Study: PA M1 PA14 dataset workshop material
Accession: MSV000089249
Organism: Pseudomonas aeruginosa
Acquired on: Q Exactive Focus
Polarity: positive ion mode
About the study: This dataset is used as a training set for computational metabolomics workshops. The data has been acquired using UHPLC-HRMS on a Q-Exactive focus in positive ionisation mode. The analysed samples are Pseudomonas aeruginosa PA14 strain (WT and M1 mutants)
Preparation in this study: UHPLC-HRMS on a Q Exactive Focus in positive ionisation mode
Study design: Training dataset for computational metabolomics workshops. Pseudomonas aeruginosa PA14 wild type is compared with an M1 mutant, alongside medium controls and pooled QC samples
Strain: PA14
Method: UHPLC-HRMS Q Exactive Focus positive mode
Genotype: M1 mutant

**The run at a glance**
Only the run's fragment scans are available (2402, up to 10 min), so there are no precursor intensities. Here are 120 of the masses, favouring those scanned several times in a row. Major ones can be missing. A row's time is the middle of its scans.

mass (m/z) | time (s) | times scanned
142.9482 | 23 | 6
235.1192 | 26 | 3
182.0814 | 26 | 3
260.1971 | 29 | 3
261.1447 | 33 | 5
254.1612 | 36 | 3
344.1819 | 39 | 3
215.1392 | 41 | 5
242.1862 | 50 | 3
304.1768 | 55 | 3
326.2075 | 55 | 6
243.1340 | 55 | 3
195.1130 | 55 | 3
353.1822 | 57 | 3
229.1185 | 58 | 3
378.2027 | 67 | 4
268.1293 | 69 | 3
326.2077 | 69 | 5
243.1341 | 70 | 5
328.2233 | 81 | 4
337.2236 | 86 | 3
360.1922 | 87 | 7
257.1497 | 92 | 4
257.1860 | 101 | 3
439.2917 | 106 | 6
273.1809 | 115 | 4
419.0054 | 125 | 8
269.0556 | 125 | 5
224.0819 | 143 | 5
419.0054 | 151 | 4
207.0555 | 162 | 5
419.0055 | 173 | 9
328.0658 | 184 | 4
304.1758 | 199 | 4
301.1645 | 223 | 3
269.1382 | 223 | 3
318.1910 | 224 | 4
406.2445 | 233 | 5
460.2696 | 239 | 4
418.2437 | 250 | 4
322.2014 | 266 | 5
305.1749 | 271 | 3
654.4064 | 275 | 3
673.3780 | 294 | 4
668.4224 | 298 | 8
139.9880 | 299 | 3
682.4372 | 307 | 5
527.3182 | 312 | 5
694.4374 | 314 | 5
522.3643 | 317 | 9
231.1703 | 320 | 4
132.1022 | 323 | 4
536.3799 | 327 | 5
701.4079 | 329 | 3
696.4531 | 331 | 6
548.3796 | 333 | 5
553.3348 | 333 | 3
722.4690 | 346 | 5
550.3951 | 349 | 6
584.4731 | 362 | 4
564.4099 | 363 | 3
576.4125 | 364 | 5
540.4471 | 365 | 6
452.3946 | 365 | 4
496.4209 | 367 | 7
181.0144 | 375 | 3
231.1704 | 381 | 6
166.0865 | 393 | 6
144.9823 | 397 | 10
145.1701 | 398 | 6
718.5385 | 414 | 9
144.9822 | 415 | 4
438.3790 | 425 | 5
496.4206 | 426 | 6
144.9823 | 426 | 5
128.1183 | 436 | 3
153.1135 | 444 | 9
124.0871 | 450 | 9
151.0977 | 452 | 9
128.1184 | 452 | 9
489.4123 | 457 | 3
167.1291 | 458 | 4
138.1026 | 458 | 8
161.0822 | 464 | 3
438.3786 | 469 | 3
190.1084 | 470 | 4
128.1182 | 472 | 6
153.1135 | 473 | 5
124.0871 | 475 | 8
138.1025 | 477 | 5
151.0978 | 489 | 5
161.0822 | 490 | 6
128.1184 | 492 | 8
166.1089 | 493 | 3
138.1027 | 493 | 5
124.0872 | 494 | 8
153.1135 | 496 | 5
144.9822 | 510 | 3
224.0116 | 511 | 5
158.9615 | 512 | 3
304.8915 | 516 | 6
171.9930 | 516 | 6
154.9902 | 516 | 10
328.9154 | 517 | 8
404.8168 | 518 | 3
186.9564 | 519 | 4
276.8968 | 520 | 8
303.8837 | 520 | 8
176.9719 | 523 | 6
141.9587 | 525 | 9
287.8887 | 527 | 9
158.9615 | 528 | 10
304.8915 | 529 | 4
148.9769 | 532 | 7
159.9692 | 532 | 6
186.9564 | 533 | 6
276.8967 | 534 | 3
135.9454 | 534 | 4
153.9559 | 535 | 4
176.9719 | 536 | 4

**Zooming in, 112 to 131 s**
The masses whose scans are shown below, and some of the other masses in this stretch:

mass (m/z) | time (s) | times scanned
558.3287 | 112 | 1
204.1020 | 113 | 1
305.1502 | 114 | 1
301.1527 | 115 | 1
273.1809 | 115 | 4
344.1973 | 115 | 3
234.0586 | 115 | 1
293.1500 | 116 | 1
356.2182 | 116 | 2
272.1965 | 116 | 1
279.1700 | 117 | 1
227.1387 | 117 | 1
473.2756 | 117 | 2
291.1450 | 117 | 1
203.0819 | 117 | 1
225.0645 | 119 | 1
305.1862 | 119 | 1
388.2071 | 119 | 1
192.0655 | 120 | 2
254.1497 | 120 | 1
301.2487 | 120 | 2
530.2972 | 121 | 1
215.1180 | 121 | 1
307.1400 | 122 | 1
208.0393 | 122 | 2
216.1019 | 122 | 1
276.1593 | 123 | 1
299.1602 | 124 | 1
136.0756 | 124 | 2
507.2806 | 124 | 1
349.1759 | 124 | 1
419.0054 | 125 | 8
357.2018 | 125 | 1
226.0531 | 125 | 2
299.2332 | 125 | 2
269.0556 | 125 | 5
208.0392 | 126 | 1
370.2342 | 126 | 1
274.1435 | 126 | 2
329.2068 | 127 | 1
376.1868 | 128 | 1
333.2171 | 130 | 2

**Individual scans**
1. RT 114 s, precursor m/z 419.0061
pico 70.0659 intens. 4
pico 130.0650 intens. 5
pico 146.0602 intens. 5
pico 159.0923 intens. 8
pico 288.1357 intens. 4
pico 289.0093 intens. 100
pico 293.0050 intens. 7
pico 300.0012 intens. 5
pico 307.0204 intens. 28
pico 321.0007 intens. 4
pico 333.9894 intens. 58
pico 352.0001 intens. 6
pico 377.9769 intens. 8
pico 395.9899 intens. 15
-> Reads as iron adduct ion (FeC17H15O9+). (p = 0.53)

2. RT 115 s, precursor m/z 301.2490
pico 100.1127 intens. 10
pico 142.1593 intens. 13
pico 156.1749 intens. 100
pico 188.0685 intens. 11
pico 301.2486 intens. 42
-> Likely formula C16H32N2O3 ([M+H]+, ion C16H33N2O3+). (p = 0.98). Likely class: Carboxylic acids and derivatives.
Peaks:
  100.1127: C6H14N+
  142.1593: C9H20N+ (C7H13NO3 lost)
  156.1749: C10H22N+ (C6H11NO3 lost)
  301.2486: precursor
Ranked candidates for C16H32N2O3 [M+H]+:
  16% CCCCCCCCCNCC(=O)NC(C(=O)O)C(C)C
  84% other

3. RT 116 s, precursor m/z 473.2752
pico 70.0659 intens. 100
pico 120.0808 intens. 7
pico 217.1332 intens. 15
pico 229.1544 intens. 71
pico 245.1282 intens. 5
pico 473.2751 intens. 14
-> Composition C25H37N4O5+; not identified further. (p = 0.94). Likely class: Polypeptides.
Peaks:
  70.0659: C4H8N+
  120.0808: C8H10N+
  217.1332: C13H17N2O+
  229.1544: C11H21N2O3+
  245.1282: C14H17N2O2+
  473.2751: precursor

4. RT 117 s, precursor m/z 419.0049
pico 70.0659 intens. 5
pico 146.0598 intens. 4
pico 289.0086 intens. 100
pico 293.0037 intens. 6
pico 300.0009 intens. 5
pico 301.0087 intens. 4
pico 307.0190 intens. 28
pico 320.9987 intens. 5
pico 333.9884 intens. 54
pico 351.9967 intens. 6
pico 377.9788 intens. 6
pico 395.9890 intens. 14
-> Reads as iron adduct ion (FeC17H15O9+). (p = 0.53)

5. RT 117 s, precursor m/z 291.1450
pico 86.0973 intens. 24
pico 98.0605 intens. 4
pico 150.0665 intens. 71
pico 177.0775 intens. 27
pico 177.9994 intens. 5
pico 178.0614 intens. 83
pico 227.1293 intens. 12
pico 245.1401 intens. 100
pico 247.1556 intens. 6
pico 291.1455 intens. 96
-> Likely formula C14H18N4O3 ([M+H]+, ion C14H19N4O3+). (p = 0.97). Likely class: Carboxylic acids and derivatives.
Peaks:
  86.0973: C5H12N+
  98.0605: C5H8NO+ (C9H11N3O2 lost)
  150.0665: C7H8N3O+ (C7H11NO2 lost)
  177.0775: C8H9N4O+ (C6H10O2 lost)
  178.0614: C8H8N3O2+ (C6H11NO lost)
  227.1293: C13H15N4+ (CH2O2 + H2O lost)
  245.1401: C13H17N4O+ (CH2O2 lost)
  247.1556: C13H19N4O+ (CO2 lost)
  291.1455: precursor

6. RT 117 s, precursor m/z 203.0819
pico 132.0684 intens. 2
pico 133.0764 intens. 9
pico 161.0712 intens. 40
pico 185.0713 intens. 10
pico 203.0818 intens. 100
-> Likely formula C11H10N2O2 ([M+H]+, ion C11H11N2O2+). (p = 0.94).
Peaks:
  133.0764: C8H9N2+ (C3H2O2 lost)
  161.0712: C9H9N2O+ (C2H2O lost)
  185.0713: C11H9N2O+ (H2O lost)
  203.0818: precursor
Ranked candidates for C11H10N2O2 [M+H]+:
  13% N-(4-oxo-1H-quinolin-3-yl)acetamide, CC(=O)Nc1c[nH]c2ccccc2c1=O
  87% other

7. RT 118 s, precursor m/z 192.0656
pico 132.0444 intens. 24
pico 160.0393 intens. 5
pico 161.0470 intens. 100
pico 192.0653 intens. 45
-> Likely formula C10H9NO3 ([M+H]+, ion C10H10NO3+). (p = 0.92).
Peaks:
  132.0444: C8H6NO+ (C2H4O2 lost)
  160.0393: C9H6NO2+ (CH4O lost)
  161.0470: C9H7NO2+•
  192.0653: precursor
Ranked candidates for C10H9NO3 [M+H]+:
  18% 4-hydroxy-1-methoxyquinolin-2-one, COn1c(=O)cc(O)c2ccccc21 (in silico)
  3% 4-hydroxy-2-methoxyisoquinolin-1-one, COn1cc(O)c2ccccc2c1=O
  79% other

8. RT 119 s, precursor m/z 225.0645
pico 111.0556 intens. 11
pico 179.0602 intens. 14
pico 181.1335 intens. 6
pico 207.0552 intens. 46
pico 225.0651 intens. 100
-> Tentative composition C11H10N2NaO2+. This ion alone may not settle the call.

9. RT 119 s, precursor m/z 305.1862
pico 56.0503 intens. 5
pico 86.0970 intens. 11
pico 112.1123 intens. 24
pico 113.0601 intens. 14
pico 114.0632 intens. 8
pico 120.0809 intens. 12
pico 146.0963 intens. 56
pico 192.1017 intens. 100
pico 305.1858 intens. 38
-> Likely formula C17H24N2O3 ([M+H]+, ion C17H25N2O3+). (p = 0.76). Likely class: Carboxylic acids and derivatives.
Peaks:
  56.0503: C3H6N+
  86.0970: C5H12N+
  112.1123: C7H14N+ (C10H11NO3 lost)
  113.0601: C6H9O2+ (C11H16N2O lost)
  120.0809: C8H10N+ (C9H15NO3 lost)
  146.0963: C10H12N+ (C7H13NO3 lost)
  192.1017: C11H14NO2+ (C6H11NO lost)
  305.1858: precursor

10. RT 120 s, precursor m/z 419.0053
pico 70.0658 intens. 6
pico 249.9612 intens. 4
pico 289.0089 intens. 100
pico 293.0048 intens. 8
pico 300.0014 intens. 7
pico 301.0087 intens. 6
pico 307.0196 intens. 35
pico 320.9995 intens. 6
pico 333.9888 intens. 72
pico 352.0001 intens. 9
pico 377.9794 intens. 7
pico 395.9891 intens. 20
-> Reads as iron adduct ion (FeC17H15O9+). (p = 0.53)

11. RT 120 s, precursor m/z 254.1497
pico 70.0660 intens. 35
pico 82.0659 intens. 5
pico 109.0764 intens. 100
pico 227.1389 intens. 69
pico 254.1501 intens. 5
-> Likely formula C12H19N3O3 ([M+H]+, ion C12H20N3O3+). (p = 0.99). Likely class: Carboxylic acids and derivatives.
Peaks:
  70.0660: C4H8N+ (C8H12N2O3 lost)
  82.0659: C5H8N+ (C7H12N2O3 lost)
  109.0764: C6H9N2+ (C6H11NO3 lost)
  227.1389: C11H19N2O3+ (HCN lost)
  254.1501: precursor
Ranked candidates for C12H19N3O3 [M+H]+:
  16% CC(C)C(NC(=O)C1CCCN1CC#N)C(=O)O (in silico)
  84% other

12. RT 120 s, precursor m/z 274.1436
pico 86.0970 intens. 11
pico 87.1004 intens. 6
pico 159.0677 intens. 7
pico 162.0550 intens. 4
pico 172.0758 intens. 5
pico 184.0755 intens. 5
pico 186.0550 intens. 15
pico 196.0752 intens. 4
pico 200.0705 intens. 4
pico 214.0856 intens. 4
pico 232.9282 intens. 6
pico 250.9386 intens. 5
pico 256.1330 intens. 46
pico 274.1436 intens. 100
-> Likely formula C16H19NO3 ([M+H]+, ion C16H20NO3+). (p = 0.93). Likely class: Quinolines and derivatives.
Peaks:
  86.0970: C5H12N+ (C11H8O3 lost)
  159.0677: C10H9NO+•
  162.0550: C9H8NO2+ (C7H12O lost)
  172.0758: C11H10NO+ (C5H10O2 lost)
  184.0755: C12H10NO+ (C4H10O2 lost)
  186.0550: C11H8NO2+ (C5H12O lost)
  196.0752: C13H10NO+
  200.0705: C12H10NO2+ (C4H10O lost)
  256.1330: C16H18NO2+ (H2O lost)
  274.1436: precursor

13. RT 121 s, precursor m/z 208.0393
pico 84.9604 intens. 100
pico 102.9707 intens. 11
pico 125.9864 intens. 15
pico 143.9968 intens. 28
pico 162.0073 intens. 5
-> Reads as calcium adduct ion (CaC7H10N3O2+). (p = 0.80)

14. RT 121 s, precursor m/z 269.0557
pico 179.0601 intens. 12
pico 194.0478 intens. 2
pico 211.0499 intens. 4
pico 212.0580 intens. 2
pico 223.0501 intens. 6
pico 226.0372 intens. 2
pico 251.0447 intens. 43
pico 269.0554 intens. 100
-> Tentatively Phenazine-1,6-dicarboxylic acid, O=C(O)c1cccc2nc3c(C(=O)O)cccc3nc12 (C14H8N2O4, [M+H]+). (p = 0.69). Likely class: Diazanaphthalenes.
Peaks:
  179.0601: C12H7N2+ (C2H2O4 lost)
  211.0499: C12H7N2O2+ (C2H2O2 lost)
  223.0501: C13H7N2O2+ (CH2O2 lost)
  269.0554: precursor
Ranked candidates for C14H8N2O4 [M+H]+:
  69% Phenazine-1,6-dicarboxylic acid, O=C(O)c1cccc2nc3c(C(=O)O)cccc3nc12
  31% other

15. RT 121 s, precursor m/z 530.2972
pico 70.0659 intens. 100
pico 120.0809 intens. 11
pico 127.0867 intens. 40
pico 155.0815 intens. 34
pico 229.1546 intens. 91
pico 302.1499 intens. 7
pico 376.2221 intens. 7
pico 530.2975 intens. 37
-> Likely formula C27H39N5O6 ([M+H]+, ion C27H40N5O6+). (p = 0.99). Likely class: Polypeptides.
Peaks:
  70.0659: C4H8N+
  120.0809: C8H10N+
  127.0867: C6H11N2O+
  155.0815: C7H11N2O2+
  229.1546: C11H21N2O3+
  302.1499: C16H20N3O3+
  530.2975: precursor
Ranked candidates for C27H39N5O6 [M+H]+:
  49% CCC(C)C(NC(=O)C1CCCN1C(=O)C(Cc1ccccc1)NC(=O)C1CCCN1C(=O)CN)C(=O)O
  21% CC(C)CC(NC(=O)C1CCCN1C(=O)C(Cc1ccccc1)NC(=O)C1CCCN1C(=O)CN)C(=O)O
  30% other

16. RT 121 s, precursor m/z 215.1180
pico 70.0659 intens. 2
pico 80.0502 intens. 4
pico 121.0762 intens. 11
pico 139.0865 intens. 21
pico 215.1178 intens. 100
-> Likely formula C13H14N2O ([M+H]+, ion C13H15N2O+). (p = 0.98).
Peaks:
  70.0659: C4H8N+ (C9H7NO lost)
  80.0502: C5H6N+ (C8H9NO lost)
  121.0762: C7H9N2+ (C6H6O lost)
  139.0865: C7H11N2O+ (C6H4 lost)
  215.1178: precursor
Ranked candidates for C13H14N2O [M+H]+:
  16% 4-[(5,6-dimethylpyrazin-2-yl)methyl]phenol, Cc1ncc(Cc2ccc(O)cc2)nc1C
  4% Cc1cnc(C)c(Cc2ccc(O)cc2)n1 (in silico)
  80% other

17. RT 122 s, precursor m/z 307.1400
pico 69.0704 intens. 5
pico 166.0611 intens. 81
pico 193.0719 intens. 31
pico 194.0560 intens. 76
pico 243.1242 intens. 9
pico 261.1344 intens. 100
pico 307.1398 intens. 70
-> Likely formula C14H18N4O4 ([M+H]+, ion C14H19N4O4+). (p = 0.97). Likely class: Carboxylic acids and derivatives.
Peaks:
  69.0704: C5H9+
  166.0611: C7H8N3O2+ (C7H11NO2 lost)
  193.0719: C8H9N4O2+ (C6H10O2 lost)
  194.0560: C8H8N3O3+ (C6H11NO lost)
  243.1242: C13H15N4O+ (CH2O2 + H2O lost)
  261.1344: C13H17N4O2+ (CH2O2 lost)
  307.1398: precursor
Ranked candidates for C14H18N4O4 [M+H]+:
  14% CCC(C)C(NC(=O)c1cc(C)c2c(=O)[nH][nH]c2n1)C(=O)O (in silico)
  86% other

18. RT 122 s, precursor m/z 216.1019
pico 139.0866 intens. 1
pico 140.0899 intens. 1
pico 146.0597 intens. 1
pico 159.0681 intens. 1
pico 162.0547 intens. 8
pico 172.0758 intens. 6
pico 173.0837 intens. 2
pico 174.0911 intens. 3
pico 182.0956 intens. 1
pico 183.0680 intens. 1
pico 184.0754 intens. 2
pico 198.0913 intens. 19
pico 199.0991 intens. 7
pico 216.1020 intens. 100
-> Likely formula C13H13NO2 ([M+H]+, ion C13H14NO2+). (p = 0.85).
Peaks:
  146.0597: C9H8NO+ (C4H6O lost)
  162.0547: C9H8NO2+ (C4H6 lost)
  172.0758: C11H10NO+ (C2H4O lost)
  173.0837: C11H11NO+•
  174.0911: C11H12NO+ (C2H2O lost)
  184.0754: C12H10NO+ (CH4O lost)
  198.0913: C13H12NO+ (H2O lost)
  199.0991: C13H13NO+•
  216.1020: precursor

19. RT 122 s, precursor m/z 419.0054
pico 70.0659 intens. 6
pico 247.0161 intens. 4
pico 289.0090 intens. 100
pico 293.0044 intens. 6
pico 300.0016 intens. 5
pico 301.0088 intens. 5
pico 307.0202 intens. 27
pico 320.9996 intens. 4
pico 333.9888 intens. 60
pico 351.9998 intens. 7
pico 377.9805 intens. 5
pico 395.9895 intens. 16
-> Reads as iron adduct ion (FeC17H15O9+). (p = 0.53)

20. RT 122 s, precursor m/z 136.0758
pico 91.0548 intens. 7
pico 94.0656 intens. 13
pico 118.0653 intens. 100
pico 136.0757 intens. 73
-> Composition C8H10NO+; not identified further. (p = 1.00).
Peaks:
  91.0548: C7H7+ (CH3NO lost)
  94.0656: C6H8N+ (C2H2O lost)
  118.0653: C8H8N+ (H2O lost)
  136.0757: precursor

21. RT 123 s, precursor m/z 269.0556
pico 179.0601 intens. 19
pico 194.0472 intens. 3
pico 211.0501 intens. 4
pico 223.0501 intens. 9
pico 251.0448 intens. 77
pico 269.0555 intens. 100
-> Tentatively Phenazine-1,6-dicarboxylic acid, O=C(O)c1cccc2nc3c(C(=O)O)cccc3nc12 (C14H8N2O4, [M+H]+). (p = 0.69). Likely class: Diazanaphthalenes.
Peaks:
  179.0601: C12H7N2+ (C2H2O4 lost)
  211.0501: C12H7N2O2+ (C2H2O2 lost)
  223.0501: C13H7N2O2+ (CH2O2 lost)
  269.0555: precursor
Ranked candidates for C14H8N2O4 [M+H]+:
  69% Phenazine-1,6-dicarboxylic acid, O=C(O)c1cccc2nc3c(C(=O)O)cccc3nc12
  31% other

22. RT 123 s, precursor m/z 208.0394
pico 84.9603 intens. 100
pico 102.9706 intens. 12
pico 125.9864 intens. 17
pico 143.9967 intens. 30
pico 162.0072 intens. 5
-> Reads as calcium adduct ion (CaC7H10N3O2+). (p = 0.80)

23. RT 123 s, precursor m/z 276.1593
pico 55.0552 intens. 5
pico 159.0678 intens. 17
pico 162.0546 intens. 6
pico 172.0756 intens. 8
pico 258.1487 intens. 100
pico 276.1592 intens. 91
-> Likely formula C16H21NO3 ([M+H]+, ion C16H22NO3+). (p = 0.92). Likely class: Quinolines and derivatives.
Peaks:
  55.0552: C4H7+
  159.0678: C10H9NO+•
  162.0546: C9H8NO2+ (C7H14O lost)
  172.0756: C11H10NO+ (C5H12O2 lost)
  258.1487: C16H20NO2+ (H2O lost)
  276.1592: precursor

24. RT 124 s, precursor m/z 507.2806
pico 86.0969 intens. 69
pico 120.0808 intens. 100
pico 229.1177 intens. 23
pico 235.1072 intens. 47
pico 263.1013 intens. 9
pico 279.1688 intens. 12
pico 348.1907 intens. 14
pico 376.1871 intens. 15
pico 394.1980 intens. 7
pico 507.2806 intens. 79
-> Likely formula C25H38N4O7 ([M+H]+, ion C25H39N4O7+). (p = 1.00). Likely class: Polypeptides.
Peaks:
  86.0969: C5H12N+
  120.0808: C8H10N+
  235.1072: C12H15N2O3+
  376.1871: C19H26N3O5+ (C6H13NO2 lost)
  394.1980: C19H28N3O6+ (C6H11NO lost)
  507.2806: precursor

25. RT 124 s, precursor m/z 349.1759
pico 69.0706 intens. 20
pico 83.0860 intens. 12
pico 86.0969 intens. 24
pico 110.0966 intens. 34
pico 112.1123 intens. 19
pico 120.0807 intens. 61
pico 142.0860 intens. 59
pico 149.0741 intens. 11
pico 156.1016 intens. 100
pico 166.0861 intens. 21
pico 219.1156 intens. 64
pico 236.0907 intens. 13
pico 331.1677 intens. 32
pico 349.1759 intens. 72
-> Likely formula C18H24N2O5 ([M+H]+, ion C18H25N2O5+). (p = 0.97). Likely class: Carboxylic acids and derivatives.
Peaks:
  69.0706: C5H9+
  83.0860: C6H11+
  86.0969: C5H12N+
  110.0966: C7H12N+
  112.1123: C7H14N+
  120.0807: C8H10N+
  142.0860: C7H12NO2+
  156.1016: C8H14NO2+ (C10H11NO3 lost)
  166.0861: C9H12NO2+ (C9H13NO3 lost)
  349.1759: precursor

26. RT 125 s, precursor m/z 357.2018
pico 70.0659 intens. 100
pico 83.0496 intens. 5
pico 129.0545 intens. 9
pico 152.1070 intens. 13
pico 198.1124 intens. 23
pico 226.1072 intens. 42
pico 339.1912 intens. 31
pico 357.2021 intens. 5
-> Likely formula C17H28N2O6 ([M+H]+, ion C17H29N2O6+). (p = 0.99). Likely class: Carboxylic acids and derivatives.
Peaks:
  70.0659: C4H8N+
  83.0496: C5H7O+
  129.0545: C6H9O3+
  152.1070: C9H14NO+
  198.1124: C10H16NO3+ (C7H13NO3 lost)
  226.1072: C11H16NO4+ (C6H13NO2 lost)
  339.1912: C17H27N2O5+ (H2O lost)
  357.2021: precursor

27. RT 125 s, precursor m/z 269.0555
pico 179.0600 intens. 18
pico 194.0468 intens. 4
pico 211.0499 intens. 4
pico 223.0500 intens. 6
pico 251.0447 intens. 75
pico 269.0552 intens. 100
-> Tentatively Phenazine-1,6-dicarboxylic acid, O=C(O)c1cccc2nc3c(C(=O)O)cccc3nc12 (C14H8N2O4, [M+H]+). (p = 0.69). Likely class: Diazanaphthalenes.
Peaks:
  179.0600: C12H7N2+ (C2H2O4 lost)
  211.0499: C12H7N2O2+ (C2H2O2 lost)
  223.0500: C13H7N2O2+ (CH2O2 lost)
  269.0552: precursor
Ranked candidates for C14H8N2O4 [M+H]+:
  69% Phenazine-1,6-dicarboxylic acid, O=C(O)c1cccc2nc3c(C(=O)O)cccc3nc12
  31% other

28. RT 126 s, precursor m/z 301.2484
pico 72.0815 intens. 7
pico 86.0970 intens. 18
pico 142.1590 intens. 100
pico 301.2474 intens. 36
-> Likely formula C16H32N2O3 ([M+H]+, ion C16H33N2O3+). (p = 0.89). Likely class: Carboxylic acids and derivatives.
Peaks:
  72.0815: C4H10N+
  86.0970: C5H12N+
  142.1590: C9H20N+ (C7H13NO3 lost)
  301.2474: precursor
Ranked candidates for C16H32N2O3 [M+H]+:
  11% CCCCN(C)C(C(=O)NC(C(=O)O)C(C)CC)C(C)C
  7% CCCCN(CC)C(C)(C)C(=O)NC(C(=O)O)C(C)CC
  6% CCC(C)C(NC(=O)CN(CC(C)C)CC(C)C)C(=O)O
  5% 2-[[2-(dibutylamino)acetyl]amino]-3-methylpentanoic acid, CCCCN(CCCC)CC(=O)NC(C(=O)O)C(C)CC
  71% other

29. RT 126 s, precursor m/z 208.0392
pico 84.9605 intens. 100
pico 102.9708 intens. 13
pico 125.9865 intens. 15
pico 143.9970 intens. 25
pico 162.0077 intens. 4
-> Reads as calcium adduct ion (CaC7H10N3O2+). (p = 0.80)

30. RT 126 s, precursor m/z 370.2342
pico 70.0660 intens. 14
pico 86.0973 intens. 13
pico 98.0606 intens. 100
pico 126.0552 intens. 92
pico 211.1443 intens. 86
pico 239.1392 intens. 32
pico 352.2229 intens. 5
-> Likely formula C18H31N3O5 ([M+H]+, ion C18H32N3O5+). (p = 0.76). Likely class: Carboxylic acids and derivatives.
Peaks:
  70.0660: C4H8N+
  86.0973: C5H12N+
  98.0606: C5H8NO+
  126.0552: C6H8NO2+
  211.1443: C11H19N2O2+ (C7H13NO3 lost)
  239.1392: C12H19N2O3+ (C6H13NO2 lost)
  352.2229: C18H30N3O4+ (H2O lost)
Ranked candidates for C18H31N3O5 [M+H]+:
  6% CCC(C)C(NC(=O)C1CCCN1C=O)C(=O)NC(CC(C)C)C(=O)O (in silico)
  6% CCC(C)C(NC(=O)C(NC(=O)C1CCCN1C=O)C(C)CC)C(=O)O (in silico)
  88% other

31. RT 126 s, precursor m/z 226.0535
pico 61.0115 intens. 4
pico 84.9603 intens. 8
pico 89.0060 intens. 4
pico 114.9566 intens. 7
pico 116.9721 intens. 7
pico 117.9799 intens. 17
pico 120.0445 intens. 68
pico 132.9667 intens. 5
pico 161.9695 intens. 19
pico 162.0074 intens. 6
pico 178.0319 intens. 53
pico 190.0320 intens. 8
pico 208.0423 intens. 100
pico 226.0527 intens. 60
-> Tentative composition C10H12NO3S+. This spectrum alone may not be enough to confirm it. (p = 0.84).
Peaks:
  61.0115: C2H5S+ (C8H7NO3 lost)
  89.0060: C3H5OS+ (C7H7NO2 lost)
  120.0445: C7H6NO+ (C3H6O2S lost)
  178.0319: C9H8NOS+ (CH4O2 lost)
  190.0320: C10H8NOS+ (2 H2O lost)
  208.0423: C10H10NO2S+ (H2O lost)
  226.0527: precursor

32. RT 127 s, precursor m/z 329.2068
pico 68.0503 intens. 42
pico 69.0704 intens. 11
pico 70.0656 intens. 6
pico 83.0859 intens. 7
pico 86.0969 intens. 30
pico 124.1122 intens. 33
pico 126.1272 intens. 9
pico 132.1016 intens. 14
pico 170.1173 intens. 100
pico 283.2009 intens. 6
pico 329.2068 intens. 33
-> Likely formula C16H28N2O5 ([M+H]+, ion C16H29N2O5+). (p = 0.99). Likely class: Carboxylic acids and derivatives.
Peaks:
  68.0503: C4H6N+
  69.0704: C5H9+
  70.0656: C4H8N+
  83.0859: C6H11+
  86.0969: C5H12N+
  124.1122: C8H14N+
  126.1272: C8H16N+
  132.1016: C6H14NO2+ (C10H15NO3 lost)
  170.1173: C9H16NO2+ (C7H13NO3 lost)
  329.2068: precursor

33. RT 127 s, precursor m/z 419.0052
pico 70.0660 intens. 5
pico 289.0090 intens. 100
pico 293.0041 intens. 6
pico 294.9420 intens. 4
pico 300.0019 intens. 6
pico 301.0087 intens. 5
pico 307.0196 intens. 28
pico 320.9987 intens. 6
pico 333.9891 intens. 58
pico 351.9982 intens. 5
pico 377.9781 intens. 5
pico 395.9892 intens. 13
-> Reads as iron adduct ion (FeC17H15O9+). (p = 0.53)

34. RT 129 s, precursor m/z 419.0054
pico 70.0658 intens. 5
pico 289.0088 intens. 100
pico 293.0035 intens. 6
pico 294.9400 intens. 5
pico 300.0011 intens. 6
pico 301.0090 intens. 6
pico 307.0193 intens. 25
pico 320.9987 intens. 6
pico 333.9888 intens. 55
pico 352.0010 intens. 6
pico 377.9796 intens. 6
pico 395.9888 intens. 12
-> Reads as iron adduct ion (FeC17H15O9+). (p = 0.53)

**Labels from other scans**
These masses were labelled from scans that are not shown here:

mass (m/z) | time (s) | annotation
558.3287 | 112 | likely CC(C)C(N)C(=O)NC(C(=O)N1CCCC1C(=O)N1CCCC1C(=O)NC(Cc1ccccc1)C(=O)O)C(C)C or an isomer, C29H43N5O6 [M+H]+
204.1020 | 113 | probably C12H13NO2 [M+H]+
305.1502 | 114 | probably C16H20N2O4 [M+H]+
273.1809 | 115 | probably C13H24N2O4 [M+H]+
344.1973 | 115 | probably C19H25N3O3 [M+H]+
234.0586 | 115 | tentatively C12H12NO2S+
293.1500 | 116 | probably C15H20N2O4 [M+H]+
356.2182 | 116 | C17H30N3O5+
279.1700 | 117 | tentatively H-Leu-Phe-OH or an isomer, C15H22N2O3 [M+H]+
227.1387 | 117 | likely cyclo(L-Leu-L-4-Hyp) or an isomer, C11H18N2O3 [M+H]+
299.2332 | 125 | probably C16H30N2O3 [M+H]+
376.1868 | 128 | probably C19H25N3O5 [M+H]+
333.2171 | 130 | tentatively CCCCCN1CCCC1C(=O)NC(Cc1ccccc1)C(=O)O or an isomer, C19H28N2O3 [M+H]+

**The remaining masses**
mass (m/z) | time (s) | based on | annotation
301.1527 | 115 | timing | probably [M+Na]+ of the molecule that gives 279.1700 (tentatively H-Leu-Phe-OH or an isomer)
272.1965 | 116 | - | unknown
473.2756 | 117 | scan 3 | C25H37N4O5+
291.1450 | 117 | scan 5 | probably C14H18N4O3 [M+H]+
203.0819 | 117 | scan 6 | probably C11H10N2O2 [M+H]+
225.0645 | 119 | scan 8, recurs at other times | tentatively C11H10N2NaO2+ (perhaps background, or a peak's tail)
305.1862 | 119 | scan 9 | probably C17H24N2O3 [M+H]+
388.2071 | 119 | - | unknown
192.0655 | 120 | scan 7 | probably C10H9NO3 [M+H]+
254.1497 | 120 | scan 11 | probably C12H19N3O3 [M+H]+
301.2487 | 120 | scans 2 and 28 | probably C16H32N2O3 [M+H]+
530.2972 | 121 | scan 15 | probably C27H39N5O6 [M+H]+
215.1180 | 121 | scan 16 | probably C13H14N2O [M+H]+
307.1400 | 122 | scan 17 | probably C14H18N4O4 [M+H]+
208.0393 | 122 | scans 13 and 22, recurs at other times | probably a calcium adduct ion (perhaps background, or a peak's tail)
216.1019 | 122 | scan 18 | probably C13H13NO2 [M+H]+
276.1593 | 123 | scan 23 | probably C16H21NO3 [M+H]+
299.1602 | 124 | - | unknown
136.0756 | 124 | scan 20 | C8H10NO+
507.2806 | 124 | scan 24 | probably C25H38N4O7 [M+H]+
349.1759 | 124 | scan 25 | probably C18H24N2O5 [M+H]+
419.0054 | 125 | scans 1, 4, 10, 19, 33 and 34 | probably an iron adduct ion
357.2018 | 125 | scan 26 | probably C17H28N2O6 [M+H]+
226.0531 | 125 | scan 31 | tentatively C10H12NO3S+
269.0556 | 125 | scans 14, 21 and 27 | tentatively Phenazine-1,6-dicarboxylic acid, C14H8N2O4 [M+H]+
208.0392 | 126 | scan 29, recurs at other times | probably a calcium adduct ion (perhaps background, or a peak's tail)
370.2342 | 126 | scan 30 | probably C18H31N3O5 [M+H]+
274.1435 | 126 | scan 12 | probably C16H19NO3 [M+H]+
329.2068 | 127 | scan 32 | probably C16H28N2O5 [M+H]+

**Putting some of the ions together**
- At 117 s, 2 masses probably come from one molecule, tentatively H-Leu-Phe-OH or an isomer (C15H22N2O3): 279.1700 [M+H]+ and 301.1527 [M+Na]+.